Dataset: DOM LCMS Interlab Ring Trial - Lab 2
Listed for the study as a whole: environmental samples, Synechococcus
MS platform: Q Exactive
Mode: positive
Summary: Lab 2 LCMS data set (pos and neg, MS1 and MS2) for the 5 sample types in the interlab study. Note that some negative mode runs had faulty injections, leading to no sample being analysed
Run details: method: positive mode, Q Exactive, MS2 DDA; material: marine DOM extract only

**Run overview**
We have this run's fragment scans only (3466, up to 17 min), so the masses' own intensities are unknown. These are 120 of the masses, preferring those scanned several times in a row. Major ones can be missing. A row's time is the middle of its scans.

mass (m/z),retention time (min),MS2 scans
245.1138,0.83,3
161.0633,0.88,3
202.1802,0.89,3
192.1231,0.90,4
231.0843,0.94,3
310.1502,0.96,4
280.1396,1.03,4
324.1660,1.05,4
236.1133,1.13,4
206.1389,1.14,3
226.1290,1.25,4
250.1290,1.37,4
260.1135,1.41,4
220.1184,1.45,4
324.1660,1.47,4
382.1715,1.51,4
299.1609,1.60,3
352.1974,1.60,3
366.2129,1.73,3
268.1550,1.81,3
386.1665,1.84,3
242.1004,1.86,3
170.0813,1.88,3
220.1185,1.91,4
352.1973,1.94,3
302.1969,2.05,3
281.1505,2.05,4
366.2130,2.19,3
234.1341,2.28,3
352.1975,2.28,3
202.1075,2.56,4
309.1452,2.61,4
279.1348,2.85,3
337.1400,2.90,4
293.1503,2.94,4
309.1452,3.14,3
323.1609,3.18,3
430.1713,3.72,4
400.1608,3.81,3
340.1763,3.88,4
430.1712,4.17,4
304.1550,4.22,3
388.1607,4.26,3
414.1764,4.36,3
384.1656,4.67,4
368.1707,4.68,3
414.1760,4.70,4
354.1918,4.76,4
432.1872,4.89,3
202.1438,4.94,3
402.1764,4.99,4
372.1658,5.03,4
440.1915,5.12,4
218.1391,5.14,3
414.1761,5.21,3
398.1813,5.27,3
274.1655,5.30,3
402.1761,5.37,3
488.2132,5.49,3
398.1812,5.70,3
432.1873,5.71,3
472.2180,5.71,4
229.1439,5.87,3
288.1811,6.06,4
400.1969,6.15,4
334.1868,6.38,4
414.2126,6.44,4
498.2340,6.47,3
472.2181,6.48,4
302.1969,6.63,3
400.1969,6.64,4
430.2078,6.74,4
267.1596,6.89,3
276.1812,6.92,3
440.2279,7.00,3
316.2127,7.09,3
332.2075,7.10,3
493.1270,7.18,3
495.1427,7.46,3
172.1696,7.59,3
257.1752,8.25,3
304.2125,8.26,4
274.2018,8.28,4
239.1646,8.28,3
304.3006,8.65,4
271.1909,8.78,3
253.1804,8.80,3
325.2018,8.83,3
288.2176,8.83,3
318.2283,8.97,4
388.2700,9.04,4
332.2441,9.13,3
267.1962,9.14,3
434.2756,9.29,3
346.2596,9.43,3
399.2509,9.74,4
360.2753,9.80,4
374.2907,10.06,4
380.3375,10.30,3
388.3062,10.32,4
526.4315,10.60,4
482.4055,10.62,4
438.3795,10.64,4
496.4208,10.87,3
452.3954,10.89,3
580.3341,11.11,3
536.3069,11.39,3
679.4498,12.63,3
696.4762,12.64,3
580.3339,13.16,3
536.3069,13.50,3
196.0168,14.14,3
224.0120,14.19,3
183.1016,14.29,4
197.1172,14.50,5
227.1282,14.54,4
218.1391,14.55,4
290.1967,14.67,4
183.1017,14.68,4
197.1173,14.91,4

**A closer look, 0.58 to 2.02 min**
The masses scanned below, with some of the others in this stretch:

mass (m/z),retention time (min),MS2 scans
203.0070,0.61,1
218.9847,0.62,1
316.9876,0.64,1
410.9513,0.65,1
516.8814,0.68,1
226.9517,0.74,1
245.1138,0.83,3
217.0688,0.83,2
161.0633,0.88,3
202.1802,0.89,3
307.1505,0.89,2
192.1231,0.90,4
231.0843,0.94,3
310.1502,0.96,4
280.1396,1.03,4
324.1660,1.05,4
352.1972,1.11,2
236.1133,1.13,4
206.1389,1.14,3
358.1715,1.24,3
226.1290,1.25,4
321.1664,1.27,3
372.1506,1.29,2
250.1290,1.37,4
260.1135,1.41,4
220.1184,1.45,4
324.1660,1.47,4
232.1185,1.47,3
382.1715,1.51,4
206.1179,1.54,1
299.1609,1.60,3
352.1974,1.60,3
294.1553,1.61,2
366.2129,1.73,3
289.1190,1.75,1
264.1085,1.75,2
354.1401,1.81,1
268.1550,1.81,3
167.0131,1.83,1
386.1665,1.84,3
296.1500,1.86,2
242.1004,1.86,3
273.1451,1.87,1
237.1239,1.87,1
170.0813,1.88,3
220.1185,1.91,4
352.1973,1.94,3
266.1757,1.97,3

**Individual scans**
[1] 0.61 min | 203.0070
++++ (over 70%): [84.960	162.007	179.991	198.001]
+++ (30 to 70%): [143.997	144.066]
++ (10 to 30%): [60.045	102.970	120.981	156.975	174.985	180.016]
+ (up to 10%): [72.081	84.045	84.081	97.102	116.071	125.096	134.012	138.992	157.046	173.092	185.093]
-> Formula: undetermined. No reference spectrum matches.

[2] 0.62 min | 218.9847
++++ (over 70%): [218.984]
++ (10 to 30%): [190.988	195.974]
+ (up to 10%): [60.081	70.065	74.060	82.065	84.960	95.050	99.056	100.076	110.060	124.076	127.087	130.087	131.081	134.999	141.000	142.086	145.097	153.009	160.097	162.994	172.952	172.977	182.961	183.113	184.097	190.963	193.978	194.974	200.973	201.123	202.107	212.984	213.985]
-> Tentative composition C7H4N2NaO3S+. The call may need more than this one scan.

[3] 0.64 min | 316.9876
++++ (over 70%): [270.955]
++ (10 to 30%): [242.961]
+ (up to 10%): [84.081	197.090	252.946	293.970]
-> Likely inorganic or metal-containing ion.

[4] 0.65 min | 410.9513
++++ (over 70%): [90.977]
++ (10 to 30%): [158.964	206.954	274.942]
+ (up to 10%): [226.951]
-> Likely inorganic or metal-containing ion.

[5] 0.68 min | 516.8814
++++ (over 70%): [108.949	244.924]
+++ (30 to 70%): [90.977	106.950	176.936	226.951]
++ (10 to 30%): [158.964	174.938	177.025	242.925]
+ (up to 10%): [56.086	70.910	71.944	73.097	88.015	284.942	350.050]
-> Likely inorganic or metal-containing ion.

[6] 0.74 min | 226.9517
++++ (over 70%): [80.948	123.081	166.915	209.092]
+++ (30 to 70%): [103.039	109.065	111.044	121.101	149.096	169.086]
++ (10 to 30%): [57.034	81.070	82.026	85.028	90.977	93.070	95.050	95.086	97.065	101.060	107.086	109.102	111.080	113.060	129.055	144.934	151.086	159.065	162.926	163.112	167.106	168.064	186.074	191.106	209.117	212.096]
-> Formula: undetermined. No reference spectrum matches.

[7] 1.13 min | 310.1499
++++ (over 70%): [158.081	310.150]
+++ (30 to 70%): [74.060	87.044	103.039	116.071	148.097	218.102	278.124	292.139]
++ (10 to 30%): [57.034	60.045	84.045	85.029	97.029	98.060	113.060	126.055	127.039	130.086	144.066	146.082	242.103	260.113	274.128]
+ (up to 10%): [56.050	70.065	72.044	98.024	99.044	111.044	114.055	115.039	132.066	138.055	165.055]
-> Tentative composition C12H24NO8+. This scan alone may not settle the call.
Peak formulas, by exact mass: 310.150 precursor; 292.139 C12H22NO7+ (H2O lost); 278.124 C11H20NO7+ (CH4O lost); 274.128 C12H20NO6+ (2 H2O lost); 260.113 C11H18NO6+; 242.103 C11H16NO5+; 218.102 C9H16NO5+ (C3H8O3 lost); 165.055 C9H9O3+; 158.081 C7H12NO3+; 148.097 C6H14NO3+; 146.082 C6H12NO3+; 144.066 C6H10NO3+; 138.055 C7H8NO2+; 132.066 C5H10NO3+; 130.086 C6H12NO2+; 127.039 C6H7O3+; 126.055 C6H8NO2+; 116.071 C5H10NO2+; 115.039 C5H7O3+; 114.055 C5H8NO2+; 113.060 C6H9O2+; 111.044 C6H7O2+; 103.039 C4H7O3+; 99.044 C5H7O2+; 98.060 C5H8NO+; 98.024 C4H4NO2+; 97.029 C5H5O2+; 87.044 C4H7O2+; 85.029 C4H5O2+; 84.045 C4H6NO+; 74.060 C3H8NO+; 72.044 C3H6NO+; 70.065 C4H8N+; 60.045 C2H6NO+; 57.034 C3H5O+; 56.050 C3H6N+

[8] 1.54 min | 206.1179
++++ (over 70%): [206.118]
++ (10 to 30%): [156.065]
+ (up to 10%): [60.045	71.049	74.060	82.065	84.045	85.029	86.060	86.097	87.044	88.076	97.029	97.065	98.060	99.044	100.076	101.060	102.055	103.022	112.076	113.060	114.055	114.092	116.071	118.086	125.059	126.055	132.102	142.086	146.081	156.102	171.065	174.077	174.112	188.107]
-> Tentative composition C12H16NO2+.
Peak formulas, by exact mass: 206.118 precursor; 188.107 C12H14NO+ (H2O lost); 156.102 C8H14NO2+ (C4H2 lost); 142.086 C7H12NO2+ (C5H4 lost); 126.055 C6H8NO2+ (C6H8 lost); 125.059 C7H9O2+ (C5H7N lost); 118.086 C5H12NO2+ (C7H4 lost); 116.071 C5H10NO2+ (C7H6 lost); 114.092 C6H12NO+ (C6H4O lost); 114.055 C5H8NO2+ (C7H8 lost); 113.060 C6H9O2+ (C6H7N lost); 112.076 C6H10NO+ (C6H6O lost); 102.055 C4H8NO2+; 101.060 C5H9O2+; 100.076 C5H10NO+; 99.044 C5H7O2+; 98.060 C5H8NO+; 97.065 C6H9O+; 97.029 C5H5O2+; 88.076 C4H10NO+; 87.044 C4H7O2+; 86.097 C5H12N+; 86.060 C4H8NO+; 85.029 C4H5O2+; 84.045 C4H6NO+; 82.065 C5H8N+; 74.060 C3H8NO+; 71.049 C4H7O+; 60.045 C2H6NO+

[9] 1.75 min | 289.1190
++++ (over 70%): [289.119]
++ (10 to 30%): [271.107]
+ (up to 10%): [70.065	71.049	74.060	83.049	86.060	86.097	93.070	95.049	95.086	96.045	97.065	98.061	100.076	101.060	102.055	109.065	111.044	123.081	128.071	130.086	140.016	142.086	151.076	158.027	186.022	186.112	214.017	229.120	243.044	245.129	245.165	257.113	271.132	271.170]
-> Tentative composition C15H17N2O4+.

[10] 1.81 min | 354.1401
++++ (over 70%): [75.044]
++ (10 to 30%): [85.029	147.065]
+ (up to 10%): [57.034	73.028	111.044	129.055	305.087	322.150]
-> C13H24NO10+; most likely C13H20O10 as [M+NH4]+. No structure assigned.
Peak formulas, by exact mass: 305.087 C12H17O9+; 147.065 C6H11O4+; 129.055 C6H9O3+; 111.044 C6H7O2+; 85.029 C4H5O2+; 75.044 C3H7O2+; 73.028 C3H5O2+; 57.034 C3H5O+

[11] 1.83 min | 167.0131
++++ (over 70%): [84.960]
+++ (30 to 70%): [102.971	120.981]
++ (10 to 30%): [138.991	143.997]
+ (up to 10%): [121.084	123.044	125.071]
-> Likely inorganic or metal-containing ion.

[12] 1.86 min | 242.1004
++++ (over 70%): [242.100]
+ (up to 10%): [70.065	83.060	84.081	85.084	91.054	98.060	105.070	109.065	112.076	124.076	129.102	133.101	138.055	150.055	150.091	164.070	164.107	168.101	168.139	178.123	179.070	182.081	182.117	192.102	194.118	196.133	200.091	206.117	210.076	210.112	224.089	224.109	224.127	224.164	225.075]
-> Ion formula C9H17NNaO5+; adduct and structure open. This ion alone may not settle the call.

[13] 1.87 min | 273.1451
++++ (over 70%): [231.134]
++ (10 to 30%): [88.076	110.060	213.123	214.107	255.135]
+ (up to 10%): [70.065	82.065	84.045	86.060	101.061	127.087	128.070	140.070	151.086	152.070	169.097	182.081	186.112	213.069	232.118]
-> Ion formula C12H21N2O5+; adduct and structure open.
Peak formulas, by exact mass: 255.135 C12H19N2O4+ (H2O lost); 232.118 C10H18NO5+ (C2H3N lost); 231.134 C10H19N2O4+ (C2H2O lost); 214.107 C10H16NO4+ (C2H5NO lost); 213.123 C10H17N2O3+ (C2H4O2 lost); 186.112 C9H16NO3+ (C3H5NO2 lost); 182.081 C9H12NO3+ (C3H9NO2 lost); 169.097 C8H13N2O2+; 152.070 C8H10NO2+; 151.086 C8H11N2O+; 140.070 C7H10NO2+; 128.070 C6H10NO2+; 127.087 C6H11N2O+; 110.060 C6H8NO+; 101.061 C5H9O2+; 88.076 C4H10NO+; 86.060 C4H8NO+; 84.045 C4H6NO+; 82.065 C5H8N+; 70.065 C4H8N+

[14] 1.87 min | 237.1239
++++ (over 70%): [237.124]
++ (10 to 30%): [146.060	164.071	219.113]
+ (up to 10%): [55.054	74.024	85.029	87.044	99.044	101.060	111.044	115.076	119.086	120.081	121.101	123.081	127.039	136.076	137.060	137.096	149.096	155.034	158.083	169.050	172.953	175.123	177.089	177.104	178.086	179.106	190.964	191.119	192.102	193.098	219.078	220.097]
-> C12H17N2O3+; most likely C12H16N2O3 as [M+H]+. No structure assigned.
Peak formulas, by exact mass: 237.124 precursor; 220.097 C12H14NO3+ (NH3 lost); 219.113 C12H15N2O2+ (H2O lost); 193.098 C10H13N2O2+ (C2H4O lost); 192.102 C11H14NO2+ (CH3NO lost); 191.119 C11H15N2O+ (CH2O2 lost); 179.106 C11H15O2+ (CH2N2O lost); 178.086 C10H12NO2+ (C2H5NO lost); 175.123 C11H15N2+ (CH2O3 lost); 164.071 C9H10NO2+ (C3H7NO lost); 158.083 C10H10N2+•; 149.096 C10H13O+ (C2H4N2O2 lost); 146.060 C9H8NO+ (C3H9NO2 lost); 137.060 C8H9O2+; 136.076 C8H10NO+; 127.039 C6H7O3+; 120.081 C8H10N+; 119.086 C9H11+; 115.076 C6H11O2+; 111.044 C6H7O2+; 101.060 C5H9O2+; 99.044 C5H7O2+; 87.044 C4H7O2+; 85.029 C4H5O2+; 74.024 C2H4NO2+; 55.054 C4H7+

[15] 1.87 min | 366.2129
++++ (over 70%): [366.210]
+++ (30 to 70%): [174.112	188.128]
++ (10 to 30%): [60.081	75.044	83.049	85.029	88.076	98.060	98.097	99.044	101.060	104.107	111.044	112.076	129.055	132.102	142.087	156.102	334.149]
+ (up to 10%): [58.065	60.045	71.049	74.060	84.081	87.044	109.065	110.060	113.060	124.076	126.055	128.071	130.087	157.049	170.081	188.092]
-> Candidate ion formulas, none certain: C16H32NO8+ 0.87. Assuming C16H32NO8+: fragments: 188.128 C9H18NO3+, 188.092 C8H14NO4+, 174.112 C8H16NO3+, 170.081 C8H12NO3+, 157.049 C7H9O4+, 156.102 C8H14NO2+, 129.055 C6H9O3+, 113.060 C6H9O2+, 111.044 C6H7O2+, 109.065 C7H9O+, 101.060 C5H9O2+, 99.044 C5H7O2+, 87.044 C4H7O2+, 85.029 C4H5O2+, 83.049 C5H7O+, 75.044 C3H7O2+, 71.049 C4H7O+. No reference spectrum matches.

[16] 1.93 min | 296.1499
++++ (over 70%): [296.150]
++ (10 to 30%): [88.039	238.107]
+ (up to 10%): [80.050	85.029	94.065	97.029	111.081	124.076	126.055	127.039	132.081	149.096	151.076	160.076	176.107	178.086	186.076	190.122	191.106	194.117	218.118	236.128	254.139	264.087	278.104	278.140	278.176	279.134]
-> C15H22NO5+; most likely C15H21NO5 as [M+H]+. No structure assigned.
Peak formulas, by exact mass: 296.150 precursor; 254.139 C13H20NO4+ (C2H2O lost); 238.107 C12H16NO4+ (C3H6O lost); 236.128 C13H18NO3+ (C2H4O2 lost); 218.118 C13H16NO2+ (C2H6O3 lost); 194.117 C11H16NO2+; 191.106 C12H15O2+; 190.122 C12H16NO+; 186.076 C8H12NO4+; 178.086 C10H12NO2+; 176.107 C11H14NO+; 160.076 C10H10NO+; 151.076 C9H11O2+; 149.096 C10H13O+; 132.081 C9H10N+; 127.039 C6H7O3+; 126.055 C6H8NO2+; 124.076 C7H10NO+; 111.081 C7H11O+; 97.029 C5H5O2+; 94.065 C6H8N+; 88.039 C3H6NO2+; 85.029 C4H5O2+; 80.050 C5H6N+

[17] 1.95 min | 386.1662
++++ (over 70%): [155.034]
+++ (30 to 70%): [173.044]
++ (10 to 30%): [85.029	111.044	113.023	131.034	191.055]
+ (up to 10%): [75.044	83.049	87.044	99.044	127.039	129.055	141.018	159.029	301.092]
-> C14H28NO11+; most likely C14H24O11 as [M+NH4]+. No structure assigned. Class: Organooxygen compounds.
Peak formulas, by exact mass: 301.092 C13H17O8+; 191.055 C7H11O6+; 173.044 C7H9O5+; 159.029 C6H7O5+; 155.034 C7H7O4+; 141.018 C6H5O4+; 131.034 C5H7O4+; 129.055 C6H9O3+; 127.039 C6H7O3+; 113.023 C5H5O3+; 111.044 C6H7O2+; 99.044 C5H7O2+; 87.044 C4H7O2+; 85.029 C4H5O2+; 83.049 C5H7O+; 75.044 C3H7O2+

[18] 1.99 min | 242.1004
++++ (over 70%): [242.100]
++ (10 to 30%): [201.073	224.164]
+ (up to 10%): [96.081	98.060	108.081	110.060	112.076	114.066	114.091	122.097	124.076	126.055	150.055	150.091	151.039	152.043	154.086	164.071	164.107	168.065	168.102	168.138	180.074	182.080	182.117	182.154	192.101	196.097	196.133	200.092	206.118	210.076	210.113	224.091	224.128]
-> Ion formula C9H17NNaO5+; adduct and structure open. This ion alone may not settle the call.

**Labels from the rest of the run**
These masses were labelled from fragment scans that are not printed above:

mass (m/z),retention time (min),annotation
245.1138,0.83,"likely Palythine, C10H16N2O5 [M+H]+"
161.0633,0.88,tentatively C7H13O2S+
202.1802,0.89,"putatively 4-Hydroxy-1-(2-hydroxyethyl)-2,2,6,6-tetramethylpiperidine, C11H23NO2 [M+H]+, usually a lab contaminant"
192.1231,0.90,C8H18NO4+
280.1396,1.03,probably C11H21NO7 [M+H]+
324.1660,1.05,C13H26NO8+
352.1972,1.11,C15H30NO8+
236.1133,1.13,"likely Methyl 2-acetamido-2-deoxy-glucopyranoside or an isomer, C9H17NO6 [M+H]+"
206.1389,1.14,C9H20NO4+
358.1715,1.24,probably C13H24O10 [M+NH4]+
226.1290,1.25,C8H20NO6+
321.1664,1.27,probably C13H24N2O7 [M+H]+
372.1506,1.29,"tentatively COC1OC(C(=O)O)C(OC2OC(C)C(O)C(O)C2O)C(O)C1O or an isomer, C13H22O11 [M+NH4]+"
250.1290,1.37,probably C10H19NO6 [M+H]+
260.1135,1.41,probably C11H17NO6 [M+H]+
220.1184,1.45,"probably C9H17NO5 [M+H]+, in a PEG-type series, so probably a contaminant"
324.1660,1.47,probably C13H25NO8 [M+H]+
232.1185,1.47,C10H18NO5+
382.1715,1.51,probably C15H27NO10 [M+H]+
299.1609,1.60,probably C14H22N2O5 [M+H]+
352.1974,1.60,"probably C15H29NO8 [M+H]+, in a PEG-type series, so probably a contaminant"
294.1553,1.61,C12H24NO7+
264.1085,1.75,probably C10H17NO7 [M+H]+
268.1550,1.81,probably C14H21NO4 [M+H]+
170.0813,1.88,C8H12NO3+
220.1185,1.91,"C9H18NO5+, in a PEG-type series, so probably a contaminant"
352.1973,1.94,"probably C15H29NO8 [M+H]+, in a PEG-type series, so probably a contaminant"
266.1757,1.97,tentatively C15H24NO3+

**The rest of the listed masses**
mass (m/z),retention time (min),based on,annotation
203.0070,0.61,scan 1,not assigned
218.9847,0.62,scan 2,tentatively C7H4N2NaO3S+
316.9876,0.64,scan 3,probably an inorganic or metal-containing ion
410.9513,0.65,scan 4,probably an inorganic or metal-containing ion
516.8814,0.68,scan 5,probably an inorganic or metal-containing ion
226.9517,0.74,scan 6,not assigned
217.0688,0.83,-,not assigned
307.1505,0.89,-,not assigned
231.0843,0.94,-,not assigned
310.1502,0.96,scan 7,tentatively C12H24NO8+
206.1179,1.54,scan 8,tentatively C12H16NO2+
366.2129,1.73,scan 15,not assigned
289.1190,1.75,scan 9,tentatively C15H17N2O4+
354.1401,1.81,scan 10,probably C13H20O10 [M+NH4]+
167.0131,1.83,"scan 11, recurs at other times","probably an inorganic or metal-containing ion (perhaps background, or a peak's tail)"
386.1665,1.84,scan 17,probably C14H24O11 [M+NH4]+
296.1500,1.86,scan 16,probably C15H21NO5 [M+H]+
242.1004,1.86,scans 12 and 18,probably C9H17NNaO5+
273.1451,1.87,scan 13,C12H21N2O5+
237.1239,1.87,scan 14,probably C12H16N2O3 [M+H]+